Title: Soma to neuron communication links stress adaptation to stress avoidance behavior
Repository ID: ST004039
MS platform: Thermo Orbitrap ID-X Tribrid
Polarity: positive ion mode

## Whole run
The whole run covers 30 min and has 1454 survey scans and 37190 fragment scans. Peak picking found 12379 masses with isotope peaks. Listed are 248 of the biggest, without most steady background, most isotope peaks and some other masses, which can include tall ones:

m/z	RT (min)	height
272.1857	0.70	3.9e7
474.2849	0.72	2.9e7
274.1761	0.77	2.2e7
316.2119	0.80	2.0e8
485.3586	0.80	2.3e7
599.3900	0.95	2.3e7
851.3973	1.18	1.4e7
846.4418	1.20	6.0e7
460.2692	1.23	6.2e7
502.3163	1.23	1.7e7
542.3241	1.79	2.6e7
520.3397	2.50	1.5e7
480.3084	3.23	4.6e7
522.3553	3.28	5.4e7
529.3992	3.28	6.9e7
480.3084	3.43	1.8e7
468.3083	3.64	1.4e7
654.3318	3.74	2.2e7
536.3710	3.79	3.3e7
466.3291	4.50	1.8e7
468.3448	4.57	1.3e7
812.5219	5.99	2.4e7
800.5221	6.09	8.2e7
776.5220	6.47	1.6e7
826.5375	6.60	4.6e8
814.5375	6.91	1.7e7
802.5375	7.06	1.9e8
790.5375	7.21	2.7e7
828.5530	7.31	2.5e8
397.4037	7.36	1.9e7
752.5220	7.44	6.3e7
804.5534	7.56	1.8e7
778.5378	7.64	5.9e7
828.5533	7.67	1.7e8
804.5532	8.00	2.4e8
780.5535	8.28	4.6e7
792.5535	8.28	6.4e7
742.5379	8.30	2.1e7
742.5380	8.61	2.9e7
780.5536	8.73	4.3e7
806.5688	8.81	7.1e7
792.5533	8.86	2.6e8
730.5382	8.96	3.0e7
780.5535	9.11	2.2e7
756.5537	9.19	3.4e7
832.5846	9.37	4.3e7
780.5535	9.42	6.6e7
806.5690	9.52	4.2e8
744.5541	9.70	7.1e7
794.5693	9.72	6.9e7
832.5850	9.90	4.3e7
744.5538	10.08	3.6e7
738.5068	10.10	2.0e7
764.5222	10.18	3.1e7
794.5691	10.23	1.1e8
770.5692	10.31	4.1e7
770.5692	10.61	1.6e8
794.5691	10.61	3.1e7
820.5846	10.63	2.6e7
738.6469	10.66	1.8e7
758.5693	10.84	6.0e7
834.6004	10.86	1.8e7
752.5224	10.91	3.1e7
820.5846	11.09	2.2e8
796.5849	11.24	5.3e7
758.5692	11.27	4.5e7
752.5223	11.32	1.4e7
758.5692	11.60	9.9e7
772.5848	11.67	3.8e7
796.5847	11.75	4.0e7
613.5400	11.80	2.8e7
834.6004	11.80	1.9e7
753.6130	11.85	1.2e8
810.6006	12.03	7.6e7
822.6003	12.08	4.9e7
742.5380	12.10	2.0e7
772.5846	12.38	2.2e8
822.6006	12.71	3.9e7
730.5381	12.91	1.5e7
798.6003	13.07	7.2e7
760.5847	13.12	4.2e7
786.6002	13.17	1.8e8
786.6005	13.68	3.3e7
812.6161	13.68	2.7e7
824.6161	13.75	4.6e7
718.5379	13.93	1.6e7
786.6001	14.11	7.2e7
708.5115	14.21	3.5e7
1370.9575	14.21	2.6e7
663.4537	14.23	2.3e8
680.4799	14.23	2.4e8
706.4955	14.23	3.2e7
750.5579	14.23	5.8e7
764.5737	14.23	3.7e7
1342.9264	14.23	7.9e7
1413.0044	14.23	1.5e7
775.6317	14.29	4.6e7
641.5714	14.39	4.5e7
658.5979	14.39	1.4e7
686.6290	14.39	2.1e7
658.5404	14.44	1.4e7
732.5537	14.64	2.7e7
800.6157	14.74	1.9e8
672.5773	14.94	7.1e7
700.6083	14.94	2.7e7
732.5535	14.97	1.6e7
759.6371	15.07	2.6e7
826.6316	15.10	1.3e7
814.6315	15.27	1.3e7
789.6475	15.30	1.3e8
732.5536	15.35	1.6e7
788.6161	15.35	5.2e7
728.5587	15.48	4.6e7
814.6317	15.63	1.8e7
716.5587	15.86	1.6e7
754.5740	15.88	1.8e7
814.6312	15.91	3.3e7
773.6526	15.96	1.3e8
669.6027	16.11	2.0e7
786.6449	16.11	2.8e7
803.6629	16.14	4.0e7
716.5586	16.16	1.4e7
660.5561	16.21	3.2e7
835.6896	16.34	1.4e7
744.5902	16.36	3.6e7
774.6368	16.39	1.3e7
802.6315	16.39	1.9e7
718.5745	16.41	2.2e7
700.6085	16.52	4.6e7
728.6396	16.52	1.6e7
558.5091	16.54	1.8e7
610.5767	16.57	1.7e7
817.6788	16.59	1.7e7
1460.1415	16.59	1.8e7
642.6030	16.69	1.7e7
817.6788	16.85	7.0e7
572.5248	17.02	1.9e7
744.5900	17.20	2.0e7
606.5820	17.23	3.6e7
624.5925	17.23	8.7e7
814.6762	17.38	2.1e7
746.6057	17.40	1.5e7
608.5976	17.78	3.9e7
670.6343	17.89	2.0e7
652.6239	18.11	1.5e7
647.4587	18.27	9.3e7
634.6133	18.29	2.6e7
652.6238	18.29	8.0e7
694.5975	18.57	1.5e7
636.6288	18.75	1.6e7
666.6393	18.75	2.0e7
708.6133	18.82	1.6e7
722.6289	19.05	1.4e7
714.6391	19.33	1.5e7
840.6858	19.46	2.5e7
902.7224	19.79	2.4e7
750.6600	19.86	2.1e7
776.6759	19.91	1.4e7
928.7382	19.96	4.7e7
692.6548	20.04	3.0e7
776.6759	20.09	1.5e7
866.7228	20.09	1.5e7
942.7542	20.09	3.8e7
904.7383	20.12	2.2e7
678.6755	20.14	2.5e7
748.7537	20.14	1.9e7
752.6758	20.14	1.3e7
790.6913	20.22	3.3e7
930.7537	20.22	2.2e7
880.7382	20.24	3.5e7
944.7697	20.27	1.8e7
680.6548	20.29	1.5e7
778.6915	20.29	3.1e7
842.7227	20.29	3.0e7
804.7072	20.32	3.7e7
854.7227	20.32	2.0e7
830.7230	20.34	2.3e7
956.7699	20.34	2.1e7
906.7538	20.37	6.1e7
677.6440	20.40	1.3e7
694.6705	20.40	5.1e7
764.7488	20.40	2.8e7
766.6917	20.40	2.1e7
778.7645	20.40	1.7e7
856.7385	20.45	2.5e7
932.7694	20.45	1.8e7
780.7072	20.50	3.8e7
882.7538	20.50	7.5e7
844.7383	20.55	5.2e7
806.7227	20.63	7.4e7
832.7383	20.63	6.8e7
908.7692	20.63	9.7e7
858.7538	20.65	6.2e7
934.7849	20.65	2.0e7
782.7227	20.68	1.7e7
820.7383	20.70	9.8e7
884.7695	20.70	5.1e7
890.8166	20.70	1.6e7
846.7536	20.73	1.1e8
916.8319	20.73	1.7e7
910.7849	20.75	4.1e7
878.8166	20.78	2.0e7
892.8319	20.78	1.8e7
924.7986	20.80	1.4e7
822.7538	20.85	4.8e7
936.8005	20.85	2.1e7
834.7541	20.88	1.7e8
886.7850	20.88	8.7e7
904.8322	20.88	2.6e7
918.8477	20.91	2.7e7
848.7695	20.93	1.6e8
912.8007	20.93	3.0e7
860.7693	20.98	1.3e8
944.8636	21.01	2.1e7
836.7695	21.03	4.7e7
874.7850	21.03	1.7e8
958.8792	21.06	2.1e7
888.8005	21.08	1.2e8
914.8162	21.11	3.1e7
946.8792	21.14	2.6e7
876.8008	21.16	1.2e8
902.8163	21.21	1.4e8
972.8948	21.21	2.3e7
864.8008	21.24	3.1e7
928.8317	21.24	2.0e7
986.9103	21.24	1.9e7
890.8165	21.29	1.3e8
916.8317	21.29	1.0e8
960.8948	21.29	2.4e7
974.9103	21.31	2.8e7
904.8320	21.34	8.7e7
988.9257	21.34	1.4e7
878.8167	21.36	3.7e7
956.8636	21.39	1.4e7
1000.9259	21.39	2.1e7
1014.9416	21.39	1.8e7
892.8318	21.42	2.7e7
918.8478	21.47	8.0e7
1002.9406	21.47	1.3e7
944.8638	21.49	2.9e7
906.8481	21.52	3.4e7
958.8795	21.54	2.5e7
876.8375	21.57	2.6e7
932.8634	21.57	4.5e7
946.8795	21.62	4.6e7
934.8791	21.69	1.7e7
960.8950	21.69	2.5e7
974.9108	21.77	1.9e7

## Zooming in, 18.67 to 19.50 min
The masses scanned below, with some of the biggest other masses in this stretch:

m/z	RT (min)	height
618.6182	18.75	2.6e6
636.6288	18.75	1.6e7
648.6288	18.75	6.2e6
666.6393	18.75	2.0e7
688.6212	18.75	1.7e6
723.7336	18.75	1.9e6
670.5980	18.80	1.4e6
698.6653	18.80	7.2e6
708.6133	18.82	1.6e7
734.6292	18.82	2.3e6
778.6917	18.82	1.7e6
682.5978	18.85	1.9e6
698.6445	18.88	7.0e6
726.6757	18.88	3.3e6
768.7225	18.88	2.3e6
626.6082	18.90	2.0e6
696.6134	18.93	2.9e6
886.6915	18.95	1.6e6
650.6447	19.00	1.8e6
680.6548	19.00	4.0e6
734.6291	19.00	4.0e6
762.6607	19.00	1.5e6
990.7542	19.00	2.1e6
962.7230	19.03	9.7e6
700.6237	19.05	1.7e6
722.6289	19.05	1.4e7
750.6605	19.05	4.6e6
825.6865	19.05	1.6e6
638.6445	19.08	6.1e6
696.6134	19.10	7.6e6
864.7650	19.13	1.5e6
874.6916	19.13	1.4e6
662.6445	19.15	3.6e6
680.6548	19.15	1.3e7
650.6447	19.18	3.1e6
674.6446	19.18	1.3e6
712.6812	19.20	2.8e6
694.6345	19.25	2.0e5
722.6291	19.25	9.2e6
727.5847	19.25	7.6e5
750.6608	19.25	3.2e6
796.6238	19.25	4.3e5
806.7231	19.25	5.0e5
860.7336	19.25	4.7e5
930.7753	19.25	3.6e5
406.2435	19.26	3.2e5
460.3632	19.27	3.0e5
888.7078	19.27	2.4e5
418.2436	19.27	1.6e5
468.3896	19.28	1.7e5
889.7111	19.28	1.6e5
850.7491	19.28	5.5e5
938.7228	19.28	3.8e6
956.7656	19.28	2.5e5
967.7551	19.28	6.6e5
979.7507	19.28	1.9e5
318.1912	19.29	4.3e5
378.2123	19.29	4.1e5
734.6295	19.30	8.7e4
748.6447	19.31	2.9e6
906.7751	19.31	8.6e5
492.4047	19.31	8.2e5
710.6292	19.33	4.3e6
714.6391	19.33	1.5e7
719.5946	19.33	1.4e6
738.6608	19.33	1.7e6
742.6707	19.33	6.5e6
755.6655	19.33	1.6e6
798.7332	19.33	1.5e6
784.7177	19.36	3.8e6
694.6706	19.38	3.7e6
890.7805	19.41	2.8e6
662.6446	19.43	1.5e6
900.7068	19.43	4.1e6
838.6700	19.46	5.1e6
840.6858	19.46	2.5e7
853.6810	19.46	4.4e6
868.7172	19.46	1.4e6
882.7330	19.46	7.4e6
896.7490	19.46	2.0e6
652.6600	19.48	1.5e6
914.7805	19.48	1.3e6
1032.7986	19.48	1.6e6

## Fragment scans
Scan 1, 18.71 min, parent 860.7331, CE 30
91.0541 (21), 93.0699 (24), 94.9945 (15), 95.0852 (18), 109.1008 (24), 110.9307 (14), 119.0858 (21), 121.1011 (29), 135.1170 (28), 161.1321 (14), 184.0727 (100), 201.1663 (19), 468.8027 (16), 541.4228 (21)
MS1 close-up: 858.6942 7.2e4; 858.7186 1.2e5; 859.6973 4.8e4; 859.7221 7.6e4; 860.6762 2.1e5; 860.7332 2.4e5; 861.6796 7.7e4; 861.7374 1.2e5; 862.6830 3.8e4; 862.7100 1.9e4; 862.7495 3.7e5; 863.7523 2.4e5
Small ions: 161.1321 C12H17+, 135.1170 C10H15+, 121.1011 C9H13+, 109.1008 C8H13+, 95.0852 C7H11+, 93.0699 C7H9+, 91.0541 C7H7+. Often a marker: 91.0541 (benzyl or tropylium); isomers are possible. Formula: undetermined. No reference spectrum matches.

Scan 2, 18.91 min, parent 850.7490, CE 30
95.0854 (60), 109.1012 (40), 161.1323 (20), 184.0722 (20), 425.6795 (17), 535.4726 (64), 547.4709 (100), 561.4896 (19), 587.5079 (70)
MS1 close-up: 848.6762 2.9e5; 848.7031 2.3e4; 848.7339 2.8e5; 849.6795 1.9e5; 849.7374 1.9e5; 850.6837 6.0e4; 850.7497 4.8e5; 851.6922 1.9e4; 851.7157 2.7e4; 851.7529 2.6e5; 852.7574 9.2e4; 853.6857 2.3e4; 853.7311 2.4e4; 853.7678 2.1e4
Best ion formula, uncertain: C52H100NO7+. This scan alone may not settle the call.
Assigned peaks:
95.0854 C7H11+
109.1012 C8H13+
161.1323 C12H17+
535.4726 C34H63O4+
547.4709 C35H63O4+

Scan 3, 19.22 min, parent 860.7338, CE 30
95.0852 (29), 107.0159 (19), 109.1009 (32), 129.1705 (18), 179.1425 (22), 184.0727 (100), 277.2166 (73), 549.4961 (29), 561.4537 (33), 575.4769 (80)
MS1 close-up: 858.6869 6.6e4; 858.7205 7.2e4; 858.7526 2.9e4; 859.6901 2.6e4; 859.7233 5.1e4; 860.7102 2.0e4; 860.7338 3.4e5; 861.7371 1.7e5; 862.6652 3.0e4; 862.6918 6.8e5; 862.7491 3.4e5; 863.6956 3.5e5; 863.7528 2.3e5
Small ions: 109.1009 C8H13+, 95.0852 C7H11+. Formula: undetermined. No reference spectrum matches.

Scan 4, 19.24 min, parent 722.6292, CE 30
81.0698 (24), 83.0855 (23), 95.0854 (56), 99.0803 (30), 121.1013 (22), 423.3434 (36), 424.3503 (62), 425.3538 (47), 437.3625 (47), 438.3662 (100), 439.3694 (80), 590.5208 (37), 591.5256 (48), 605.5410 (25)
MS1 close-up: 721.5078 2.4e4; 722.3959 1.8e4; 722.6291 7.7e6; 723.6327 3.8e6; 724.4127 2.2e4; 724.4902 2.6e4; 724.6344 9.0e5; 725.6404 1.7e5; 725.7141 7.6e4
Best ion formula, uncertain: C44H84NO6+.

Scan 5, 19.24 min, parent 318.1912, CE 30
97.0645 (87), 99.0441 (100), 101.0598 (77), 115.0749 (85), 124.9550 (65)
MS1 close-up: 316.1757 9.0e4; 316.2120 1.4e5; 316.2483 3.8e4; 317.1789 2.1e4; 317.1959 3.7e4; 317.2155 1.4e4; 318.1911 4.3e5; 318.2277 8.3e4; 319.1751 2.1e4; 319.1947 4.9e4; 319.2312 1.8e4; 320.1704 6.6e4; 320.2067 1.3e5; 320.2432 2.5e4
Best ion formula, uncertain: C15H28NO6+. This scan alone may not settle the call.
Assigned peaks:
97.0645 C6H9O+
99.0441 C5H7O2+
101.0598 C5H9O2+
115.0749 C6H11O2+

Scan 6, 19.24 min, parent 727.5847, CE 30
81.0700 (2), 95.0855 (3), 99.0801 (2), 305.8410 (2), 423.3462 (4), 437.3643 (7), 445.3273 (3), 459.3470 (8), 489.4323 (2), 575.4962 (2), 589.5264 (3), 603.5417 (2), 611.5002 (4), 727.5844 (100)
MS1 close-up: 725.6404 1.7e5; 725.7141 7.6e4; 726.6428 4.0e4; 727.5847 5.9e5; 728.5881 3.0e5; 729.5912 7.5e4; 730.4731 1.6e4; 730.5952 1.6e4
Best ion formula, uncertain: C44H80NaO6+.
Assigned peaks:
81.0700 C6H9+
95.0855 C7H11+
99.0801 C6H11O+
423.3462 C26H47O4+
445.3273 C26H46NaO4+
459.3470 C29H47O4+
611.5002 C38H68NaO4+
727.5844 C44H80NaO6+ precursor

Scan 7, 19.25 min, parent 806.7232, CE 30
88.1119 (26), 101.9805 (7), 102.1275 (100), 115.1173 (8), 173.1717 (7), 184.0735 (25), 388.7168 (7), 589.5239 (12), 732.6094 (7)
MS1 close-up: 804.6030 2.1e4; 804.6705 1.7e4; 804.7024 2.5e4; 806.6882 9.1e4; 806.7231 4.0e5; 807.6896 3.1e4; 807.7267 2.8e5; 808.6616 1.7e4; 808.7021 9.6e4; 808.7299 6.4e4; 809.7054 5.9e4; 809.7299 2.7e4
Best ion formula, uncertain: C50H96NO6+.

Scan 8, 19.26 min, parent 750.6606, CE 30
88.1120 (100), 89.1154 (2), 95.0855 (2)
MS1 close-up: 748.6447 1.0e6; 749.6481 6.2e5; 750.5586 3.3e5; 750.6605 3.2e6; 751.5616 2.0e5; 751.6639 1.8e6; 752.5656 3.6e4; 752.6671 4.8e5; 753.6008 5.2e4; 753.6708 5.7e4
Best ion formula, uncertain: C46H88NO6+.

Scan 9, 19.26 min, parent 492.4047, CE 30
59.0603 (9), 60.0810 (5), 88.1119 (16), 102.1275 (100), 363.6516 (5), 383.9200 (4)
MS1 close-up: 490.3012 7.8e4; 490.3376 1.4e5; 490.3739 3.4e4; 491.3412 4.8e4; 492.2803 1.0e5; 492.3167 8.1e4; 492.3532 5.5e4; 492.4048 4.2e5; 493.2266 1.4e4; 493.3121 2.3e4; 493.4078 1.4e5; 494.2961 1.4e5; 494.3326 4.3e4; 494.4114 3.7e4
Best ion formula, uncertain: C30H54NO4+.
Assigned peaks:
60.0810 C3H10N+
88.1119 C5H14N+
102.1275 C6H16N+

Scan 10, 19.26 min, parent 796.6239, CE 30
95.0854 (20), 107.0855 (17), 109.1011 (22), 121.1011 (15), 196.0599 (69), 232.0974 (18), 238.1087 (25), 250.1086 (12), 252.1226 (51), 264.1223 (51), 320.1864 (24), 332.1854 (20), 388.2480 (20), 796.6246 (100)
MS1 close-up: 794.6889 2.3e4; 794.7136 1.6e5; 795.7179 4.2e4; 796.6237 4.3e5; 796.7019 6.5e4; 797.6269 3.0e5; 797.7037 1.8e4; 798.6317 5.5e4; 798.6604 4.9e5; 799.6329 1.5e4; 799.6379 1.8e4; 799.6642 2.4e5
Small ions: 121.1011 C9H13+, 109.1011 C8H13+, 107.0855 C8H11+, 95.0854 C7H11+. Formula: undetermined. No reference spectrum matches.

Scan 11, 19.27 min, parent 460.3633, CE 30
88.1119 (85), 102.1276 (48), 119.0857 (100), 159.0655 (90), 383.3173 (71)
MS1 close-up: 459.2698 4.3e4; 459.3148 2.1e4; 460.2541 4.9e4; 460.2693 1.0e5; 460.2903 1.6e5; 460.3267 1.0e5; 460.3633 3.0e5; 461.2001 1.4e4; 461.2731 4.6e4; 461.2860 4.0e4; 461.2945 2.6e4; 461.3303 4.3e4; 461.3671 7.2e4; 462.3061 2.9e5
Composition C25H50NO6+; not identified further.
Assigned peaks:
119.0857 C9H11+
159.0655 C7H11O4+

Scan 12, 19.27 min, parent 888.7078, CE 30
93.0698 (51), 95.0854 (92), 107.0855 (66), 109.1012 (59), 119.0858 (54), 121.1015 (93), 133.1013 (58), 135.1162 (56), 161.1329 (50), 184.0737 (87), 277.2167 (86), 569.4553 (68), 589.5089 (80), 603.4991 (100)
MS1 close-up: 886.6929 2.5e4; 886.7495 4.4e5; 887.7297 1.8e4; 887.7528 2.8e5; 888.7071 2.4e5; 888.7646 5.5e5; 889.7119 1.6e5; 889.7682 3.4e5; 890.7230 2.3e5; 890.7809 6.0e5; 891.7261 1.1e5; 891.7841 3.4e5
Small ions: 135.1162 C10H15+, 133.1013 C10H13+, 119.0858 C9H11+, 109.1012 C8H13+, 107.0855 C8H11+, 95.0854 C7H11+, 93.0698 C7H9+. Formula: undetermined. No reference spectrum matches. The spectrum may be mixed.

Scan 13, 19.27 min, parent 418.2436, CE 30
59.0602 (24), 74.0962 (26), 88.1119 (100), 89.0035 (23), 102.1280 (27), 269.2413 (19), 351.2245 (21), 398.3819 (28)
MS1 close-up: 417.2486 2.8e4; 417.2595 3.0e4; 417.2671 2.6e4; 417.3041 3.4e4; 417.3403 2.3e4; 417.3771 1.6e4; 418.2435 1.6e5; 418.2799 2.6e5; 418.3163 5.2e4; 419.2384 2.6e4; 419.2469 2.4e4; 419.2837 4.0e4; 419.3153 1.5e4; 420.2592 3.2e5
Small ions: 102.1280 C6H16N+, 88.1119 C5H14N+, 74.0962 C4H12N+, 59.0602 C2H7N2+. Formula: undetermined. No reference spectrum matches. The spectrum may be mixed.

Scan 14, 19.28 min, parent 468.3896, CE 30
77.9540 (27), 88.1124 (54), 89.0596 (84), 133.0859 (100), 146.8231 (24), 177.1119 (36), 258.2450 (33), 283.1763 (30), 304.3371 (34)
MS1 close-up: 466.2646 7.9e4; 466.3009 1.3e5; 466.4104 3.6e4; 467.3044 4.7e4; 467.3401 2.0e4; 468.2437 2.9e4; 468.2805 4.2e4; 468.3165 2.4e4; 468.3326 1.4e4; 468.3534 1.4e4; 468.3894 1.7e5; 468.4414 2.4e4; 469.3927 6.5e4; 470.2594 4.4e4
Best ion formula, uncertain: C24H54NO7+.

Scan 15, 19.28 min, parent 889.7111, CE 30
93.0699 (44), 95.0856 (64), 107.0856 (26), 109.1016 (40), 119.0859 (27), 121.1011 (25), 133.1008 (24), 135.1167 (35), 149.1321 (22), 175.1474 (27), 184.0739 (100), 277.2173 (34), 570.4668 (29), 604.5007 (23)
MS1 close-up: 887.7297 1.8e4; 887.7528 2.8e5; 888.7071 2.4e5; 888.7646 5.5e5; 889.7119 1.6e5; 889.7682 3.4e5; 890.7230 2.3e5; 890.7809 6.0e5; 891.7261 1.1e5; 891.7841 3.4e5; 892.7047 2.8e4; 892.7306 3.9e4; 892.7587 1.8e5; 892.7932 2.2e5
Small ions: 149.1321 C11H17+, 135.1167 C10H15+, 133.1008 C10H13+, 121.1011 C9H13+, 107.0856 C8H11+, 95.0856 C7H11+, 93.0699 C7H9+. Formula: undetermined. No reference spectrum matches. The spectrum may be mixed.

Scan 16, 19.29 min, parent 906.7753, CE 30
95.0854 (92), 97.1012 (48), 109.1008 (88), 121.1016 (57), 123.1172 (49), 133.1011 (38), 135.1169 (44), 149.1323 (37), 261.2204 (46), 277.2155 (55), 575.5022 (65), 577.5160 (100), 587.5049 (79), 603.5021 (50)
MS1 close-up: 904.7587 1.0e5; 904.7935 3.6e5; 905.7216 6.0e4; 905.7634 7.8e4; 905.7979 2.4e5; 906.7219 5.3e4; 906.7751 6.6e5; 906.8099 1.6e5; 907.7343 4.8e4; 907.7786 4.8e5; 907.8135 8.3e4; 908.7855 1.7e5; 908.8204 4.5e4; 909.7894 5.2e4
Best ion formula, uncertain: C55H104NO8+.
Assigned peaks:
95.0854 C7H11+
97.1012 C7H13+
109.1008 C8H13+
121.1016 C9H13+
123.1172 C9H15+
133.1011 C10H13+
135.1169 C10H15+
149.1323 C11H17+
261.2204 C18H29O+
277.2155 C18H29O2+
575.5022 C37H67O4+

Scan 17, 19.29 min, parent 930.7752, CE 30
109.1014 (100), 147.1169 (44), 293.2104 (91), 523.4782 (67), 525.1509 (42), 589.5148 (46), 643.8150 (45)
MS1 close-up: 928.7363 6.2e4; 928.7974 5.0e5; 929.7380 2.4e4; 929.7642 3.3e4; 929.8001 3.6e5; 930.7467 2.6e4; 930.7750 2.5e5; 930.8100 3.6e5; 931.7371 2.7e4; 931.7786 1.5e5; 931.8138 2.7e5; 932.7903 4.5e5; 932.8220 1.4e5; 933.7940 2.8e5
Tentatively the lipid HexCer 51:4;O3 (C57H105NO9, [M+H-H2O]+). This scan alone may not settle the call. The spectrum may be mixed.
Assigned peaks:
109.1014 C8H13+
147.1169 C11H15+
293.2104 C18H29O3+

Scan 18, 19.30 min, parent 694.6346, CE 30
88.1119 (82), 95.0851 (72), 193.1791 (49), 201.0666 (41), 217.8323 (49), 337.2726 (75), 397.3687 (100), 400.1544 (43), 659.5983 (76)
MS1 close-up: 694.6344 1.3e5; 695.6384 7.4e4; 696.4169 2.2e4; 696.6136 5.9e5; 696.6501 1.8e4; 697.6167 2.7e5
Composition C43H84NO5+; not identified further.

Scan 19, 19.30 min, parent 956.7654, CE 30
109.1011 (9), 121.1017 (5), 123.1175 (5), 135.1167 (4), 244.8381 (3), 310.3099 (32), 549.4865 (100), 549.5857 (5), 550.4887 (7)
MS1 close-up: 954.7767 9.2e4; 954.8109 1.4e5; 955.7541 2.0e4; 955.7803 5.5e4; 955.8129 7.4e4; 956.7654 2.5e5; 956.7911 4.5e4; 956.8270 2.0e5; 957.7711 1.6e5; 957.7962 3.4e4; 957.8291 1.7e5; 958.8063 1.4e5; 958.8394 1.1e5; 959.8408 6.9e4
[M+H]+ of C55H106NO9P; a weak lead is CCCCCCCCC=CCCCCCCCC(=O)OCC(COP(=O)(O)OCCNC(=O)CCCCCCCCCCCCCCCCC)OC(=O)CCCCCCCCCCCCC or something close to it.
Assigned peaks:
109.1011 C8H13+
121.1017 C9H13+
123.1175 C9H15+
310.3099 C20H40NO+
549.4865 C35H65O4+

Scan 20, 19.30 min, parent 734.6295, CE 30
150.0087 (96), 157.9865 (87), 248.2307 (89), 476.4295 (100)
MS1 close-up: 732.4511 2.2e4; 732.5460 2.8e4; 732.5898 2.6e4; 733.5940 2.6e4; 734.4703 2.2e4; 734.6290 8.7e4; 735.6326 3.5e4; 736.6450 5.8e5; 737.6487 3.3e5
Best ion formula, uncertain: C45H84NO6+. This scan alone may not settle the call.

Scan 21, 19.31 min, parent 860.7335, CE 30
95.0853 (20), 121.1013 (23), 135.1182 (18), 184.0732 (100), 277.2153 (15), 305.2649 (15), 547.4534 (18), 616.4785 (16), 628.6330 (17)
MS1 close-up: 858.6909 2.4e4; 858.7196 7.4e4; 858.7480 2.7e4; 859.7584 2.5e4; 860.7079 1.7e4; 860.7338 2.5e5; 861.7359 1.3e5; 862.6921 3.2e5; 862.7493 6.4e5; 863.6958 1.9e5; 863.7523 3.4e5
Small ions: 121.1013 C9H13+, 95.0853 C7H11+. Formula: undetermined. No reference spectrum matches.

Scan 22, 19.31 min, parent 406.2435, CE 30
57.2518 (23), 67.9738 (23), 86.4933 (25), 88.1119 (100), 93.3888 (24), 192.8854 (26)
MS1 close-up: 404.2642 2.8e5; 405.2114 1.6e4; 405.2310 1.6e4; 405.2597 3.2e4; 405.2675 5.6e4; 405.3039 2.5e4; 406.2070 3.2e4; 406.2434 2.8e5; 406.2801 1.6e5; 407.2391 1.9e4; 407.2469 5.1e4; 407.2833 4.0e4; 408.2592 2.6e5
Best ion formula, uncertain: C19H36NO8+. This scan alone may not settle the call. Much of the strong signal is not assigned to this ion.

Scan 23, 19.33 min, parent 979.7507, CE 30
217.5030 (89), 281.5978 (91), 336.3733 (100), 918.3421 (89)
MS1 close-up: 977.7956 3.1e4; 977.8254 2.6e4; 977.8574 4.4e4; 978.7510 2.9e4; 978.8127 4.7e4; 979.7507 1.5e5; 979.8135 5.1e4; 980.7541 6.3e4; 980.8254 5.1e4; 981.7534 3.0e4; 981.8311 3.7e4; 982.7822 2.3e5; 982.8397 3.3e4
Best ion formula, uncertain: C63H99N2O6+. Another ion of the same compound would help confirm this. Much of the strong signal is not assigned to this ion.

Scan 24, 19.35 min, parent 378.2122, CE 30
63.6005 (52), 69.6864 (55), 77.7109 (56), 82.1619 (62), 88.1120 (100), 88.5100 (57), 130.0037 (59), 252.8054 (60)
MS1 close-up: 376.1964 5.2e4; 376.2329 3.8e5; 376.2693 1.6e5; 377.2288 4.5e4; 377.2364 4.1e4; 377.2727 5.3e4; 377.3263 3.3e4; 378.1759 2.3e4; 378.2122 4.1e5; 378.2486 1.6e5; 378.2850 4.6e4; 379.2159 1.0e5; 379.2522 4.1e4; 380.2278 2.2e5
Best ion formula, uncertain: C17H32NO8+. This scan alone may not settle the call. Much of the strong signal is not assigned to this ion.

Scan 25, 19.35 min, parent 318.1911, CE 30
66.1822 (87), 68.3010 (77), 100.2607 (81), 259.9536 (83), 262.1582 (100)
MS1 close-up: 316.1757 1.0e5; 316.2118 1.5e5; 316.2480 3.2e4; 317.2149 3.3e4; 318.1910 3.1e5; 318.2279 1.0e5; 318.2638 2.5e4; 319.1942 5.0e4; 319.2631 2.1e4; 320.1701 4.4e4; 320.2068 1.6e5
Best ion formula, uncertain: C15H28NO6+. This scan alone may not settle the call. Much of the strong signal is not assigned to this ion.

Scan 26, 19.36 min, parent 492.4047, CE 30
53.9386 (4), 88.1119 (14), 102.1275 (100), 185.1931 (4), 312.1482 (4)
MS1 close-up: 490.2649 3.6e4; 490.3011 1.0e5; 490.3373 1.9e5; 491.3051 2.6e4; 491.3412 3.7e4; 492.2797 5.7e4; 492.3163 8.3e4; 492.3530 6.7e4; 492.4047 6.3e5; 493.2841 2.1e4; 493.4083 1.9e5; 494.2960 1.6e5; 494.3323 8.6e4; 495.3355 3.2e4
Best ion formula, uncertain: C30H54NO4+.
Assigned peaks:
88.1119 C5H14N+
102.1275 C6H16N+

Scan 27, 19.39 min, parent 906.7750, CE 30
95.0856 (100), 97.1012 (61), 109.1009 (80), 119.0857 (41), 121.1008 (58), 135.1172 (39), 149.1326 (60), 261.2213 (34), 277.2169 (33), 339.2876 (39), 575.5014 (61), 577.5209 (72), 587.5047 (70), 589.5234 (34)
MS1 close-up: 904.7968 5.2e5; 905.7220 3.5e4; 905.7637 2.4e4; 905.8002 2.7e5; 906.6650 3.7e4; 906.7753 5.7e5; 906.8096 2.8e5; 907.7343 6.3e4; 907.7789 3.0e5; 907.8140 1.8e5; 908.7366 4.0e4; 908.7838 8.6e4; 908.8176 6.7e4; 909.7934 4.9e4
Best ion formula, uncertain: C55H104NO8+.
Assigned peaks:
95.0856 C7H11+
97.1012 C7H13+
109.1009 C8H13+
119.0857 C9H11+
121.1008 C9H13+
135.1172 C10H15+
149.1326 C11H17+
261.2213 C18H29O+
575.5014 C37H67O4+

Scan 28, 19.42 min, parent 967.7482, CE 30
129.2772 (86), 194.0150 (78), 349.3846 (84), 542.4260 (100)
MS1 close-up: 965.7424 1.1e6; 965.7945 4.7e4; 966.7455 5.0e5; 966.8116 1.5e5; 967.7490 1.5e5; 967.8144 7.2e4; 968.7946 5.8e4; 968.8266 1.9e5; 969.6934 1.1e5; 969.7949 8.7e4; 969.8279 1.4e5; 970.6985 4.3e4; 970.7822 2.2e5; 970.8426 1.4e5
Best ion formula, uncertain: C62H99N2O6+. Another ion of the same compound would help confirm this.

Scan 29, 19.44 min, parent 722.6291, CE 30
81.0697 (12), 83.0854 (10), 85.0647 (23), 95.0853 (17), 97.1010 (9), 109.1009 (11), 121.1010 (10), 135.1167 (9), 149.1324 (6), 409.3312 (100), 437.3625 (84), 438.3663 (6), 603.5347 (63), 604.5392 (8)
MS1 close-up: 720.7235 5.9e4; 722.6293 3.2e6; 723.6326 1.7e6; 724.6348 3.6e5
Best ion formula, uncertain: C44H84NO6+.
Assigned peaks:
81.0697 C6H9+
83.0854 C6H11+
85.0647 C5H9O+
95.0853 C7H11+
97.1010 C7H13+
109.1009 C8H13+
121.1010 C9H13+
135.1167 C10H15+
149.1324 C11H17+
409.3312 C25H45O4+
437.3625 C27H49O4+
603.5347 C39H71O4+

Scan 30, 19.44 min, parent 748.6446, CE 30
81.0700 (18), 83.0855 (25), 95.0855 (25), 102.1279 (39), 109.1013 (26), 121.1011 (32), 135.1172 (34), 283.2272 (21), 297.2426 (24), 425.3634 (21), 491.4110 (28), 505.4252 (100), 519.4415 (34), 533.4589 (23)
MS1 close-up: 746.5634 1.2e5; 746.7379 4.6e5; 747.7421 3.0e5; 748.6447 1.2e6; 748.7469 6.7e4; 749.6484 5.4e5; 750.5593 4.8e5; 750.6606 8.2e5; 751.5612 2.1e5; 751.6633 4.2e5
Composition C46H86NO6+; not identified further. Class: Glycerolipids.
Assigned peaks:
81.0700 C6H9+
83.0855 C6H11+
95.0855 C7H11+
109.1013 C8H13+
121.1011 C9H13+
135.1172 C10H15+
283.2272 C17H31O3+
297.2426 C18H33O3+
505.4252 C32H57O4+

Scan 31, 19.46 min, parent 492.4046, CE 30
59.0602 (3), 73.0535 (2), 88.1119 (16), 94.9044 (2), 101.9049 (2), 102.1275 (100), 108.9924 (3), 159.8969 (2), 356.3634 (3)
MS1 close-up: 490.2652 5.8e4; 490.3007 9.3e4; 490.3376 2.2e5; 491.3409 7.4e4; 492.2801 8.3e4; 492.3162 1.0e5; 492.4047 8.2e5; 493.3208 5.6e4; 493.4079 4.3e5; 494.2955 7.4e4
Best ion formula, uncertain: C30H54NO4+.
Assigned peaks:
88.1119 C5H14N+
102.1275 C6H16N+

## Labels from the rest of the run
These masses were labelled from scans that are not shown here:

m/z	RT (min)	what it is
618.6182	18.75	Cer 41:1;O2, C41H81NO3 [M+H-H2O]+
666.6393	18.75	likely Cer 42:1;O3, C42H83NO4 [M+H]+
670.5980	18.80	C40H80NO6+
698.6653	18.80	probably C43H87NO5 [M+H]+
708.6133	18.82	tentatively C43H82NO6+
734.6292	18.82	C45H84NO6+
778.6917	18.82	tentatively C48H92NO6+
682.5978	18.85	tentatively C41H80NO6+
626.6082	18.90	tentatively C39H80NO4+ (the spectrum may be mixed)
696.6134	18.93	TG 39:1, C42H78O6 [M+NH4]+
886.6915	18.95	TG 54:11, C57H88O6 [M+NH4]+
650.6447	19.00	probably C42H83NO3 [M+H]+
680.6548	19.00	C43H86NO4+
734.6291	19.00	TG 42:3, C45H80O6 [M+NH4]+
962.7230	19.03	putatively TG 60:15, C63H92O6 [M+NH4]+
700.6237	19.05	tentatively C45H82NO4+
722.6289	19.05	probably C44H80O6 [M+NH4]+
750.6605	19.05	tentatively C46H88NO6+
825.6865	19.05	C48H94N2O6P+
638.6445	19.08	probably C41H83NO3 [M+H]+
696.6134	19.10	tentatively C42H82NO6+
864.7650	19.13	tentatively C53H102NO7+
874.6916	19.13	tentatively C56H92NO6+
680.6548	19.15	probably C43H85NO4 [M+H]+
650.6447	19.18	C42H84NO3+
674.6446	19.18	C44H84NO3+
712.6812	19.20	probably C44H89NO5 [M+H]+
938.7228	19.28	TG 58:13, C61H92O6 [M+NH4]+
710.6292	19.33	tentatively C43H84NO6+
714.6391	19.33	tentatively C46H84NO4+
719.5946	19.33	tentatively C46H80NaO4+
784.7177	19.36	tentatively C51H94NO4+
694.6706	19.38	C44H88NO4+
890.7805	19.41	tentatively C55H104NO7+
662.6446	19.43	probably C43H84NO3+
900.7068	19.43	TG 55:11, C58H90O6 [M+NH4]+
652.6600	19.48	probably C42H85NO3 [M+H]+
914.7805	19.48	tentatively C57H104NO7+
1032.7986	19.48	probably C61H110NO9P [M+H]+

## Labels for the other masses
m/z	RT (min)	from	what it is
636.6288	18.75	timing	probably [M+H]+ of the molecule that gives 618.6182 (Cer 41:1;O2)
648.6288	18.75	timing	probably [M+H-H2O]+ of the molecule that gives 666.6393 (likely Cer 42:1;O3)
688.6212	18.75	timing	probably [M+Na]+ of the molecule that gives 666.6393 (likely Cer 42:1;O3)
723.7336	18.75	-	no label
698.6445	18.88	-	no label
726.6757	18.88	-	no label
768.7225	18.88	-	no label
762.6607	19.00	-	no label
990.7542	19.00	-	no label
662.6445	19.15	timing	probably [M+H-H2O]+ of the molecule that gives 680.6548 (C43H85NO4)
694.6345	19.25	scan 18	probably C43H84NO5+
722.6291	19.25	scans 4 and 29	tentatively C44H84NO6+
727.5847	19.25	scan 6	tentatively C44H80NaO6+
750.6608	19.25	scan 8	tentatively C46H88NO6+
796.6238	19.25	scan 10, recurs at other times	no label (perhaps background, or a peak's tail)
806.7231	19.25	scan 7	tentatively C50H96NO6+
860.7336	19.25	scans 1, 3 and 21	no label
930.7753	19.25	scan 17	tentatively HexCer 51:4;O3, C57H105NO9 [M+H-H2O]+ (the spectrum may be mixed)
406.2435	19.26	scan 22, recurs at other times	tentatively C19H36NO8+ (the spectrum may be mixed) (perhaps background, or a peak's tail)
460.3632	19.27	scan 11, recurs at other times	C25H50NO6+ (perhaps background, or a peak's tail)
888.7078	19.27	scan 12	no label
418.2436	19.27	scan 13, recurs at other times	no label (perhaps background, or a peak's tail)
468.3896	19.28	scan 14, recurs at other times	tentatively C24H54NO7+ (perhaps background, or a peak's tail)
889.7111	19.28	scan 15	no label
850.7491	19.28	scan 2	tentatively C52H100NO7+
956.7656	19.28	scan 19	tentatively CCCCCCCCC=CCCCCCCCC(=O)OCC(COP(=O)(O)OCCNC(=O)CCCCCCCCCCCCCCCCC)OC(=O)CCCCCCCCCCCCC or an isomer, C55H106NO9P [M+H]+
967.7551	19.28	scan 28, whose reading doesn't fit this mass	no label
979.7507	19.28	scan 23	tentatively C63H99N2O6+ (the spectrum may be mixed)
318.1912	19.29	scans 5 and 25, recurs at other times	tentatively C15H28NO6+ (perhaps background, or a peak's tail)
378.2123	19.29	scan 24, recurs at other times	tentatively C17H32NO8+ (the spectrum may be mixed) (perhaps background, or a peak's tail)
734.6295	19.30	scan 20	tentatively C45H84NO6+
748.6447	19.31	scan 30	C46H86NO6+
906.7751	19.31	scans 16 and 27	tentatively C55H104NO8+
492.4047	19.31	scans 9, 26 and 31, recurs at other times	tentatively C30H54NO4+ (perhaps background, or a peak's tail)
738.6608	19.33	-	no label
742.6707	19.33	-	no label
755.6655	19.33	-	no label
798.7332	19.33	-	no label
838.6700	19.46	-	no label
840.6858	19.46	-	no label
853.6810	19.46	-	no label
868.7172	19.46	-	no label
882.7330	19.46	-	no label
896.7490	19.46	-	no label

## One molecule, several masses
- At 18.75 min, 3 masses probably come from one molecule, likely Cer 42:1;O3 (C42H83NO4): 666.6393 [M+H]+, 688.6212 [M+Na]+ and 648.6288 [M+H-H2O]+.
- At 18.75 min, 2 masses probably come from one molecule, Cer 41:1;O2 (C41H81NO3): 618.6182 [M+H-H2O]+ and 636.6288 [M+H]+.
- At 19.15 min, 2 masses probably come from one molecule, C43H85NO4: 680.6548 [M+H]+ and 662.6445 [M+H-H2O]+.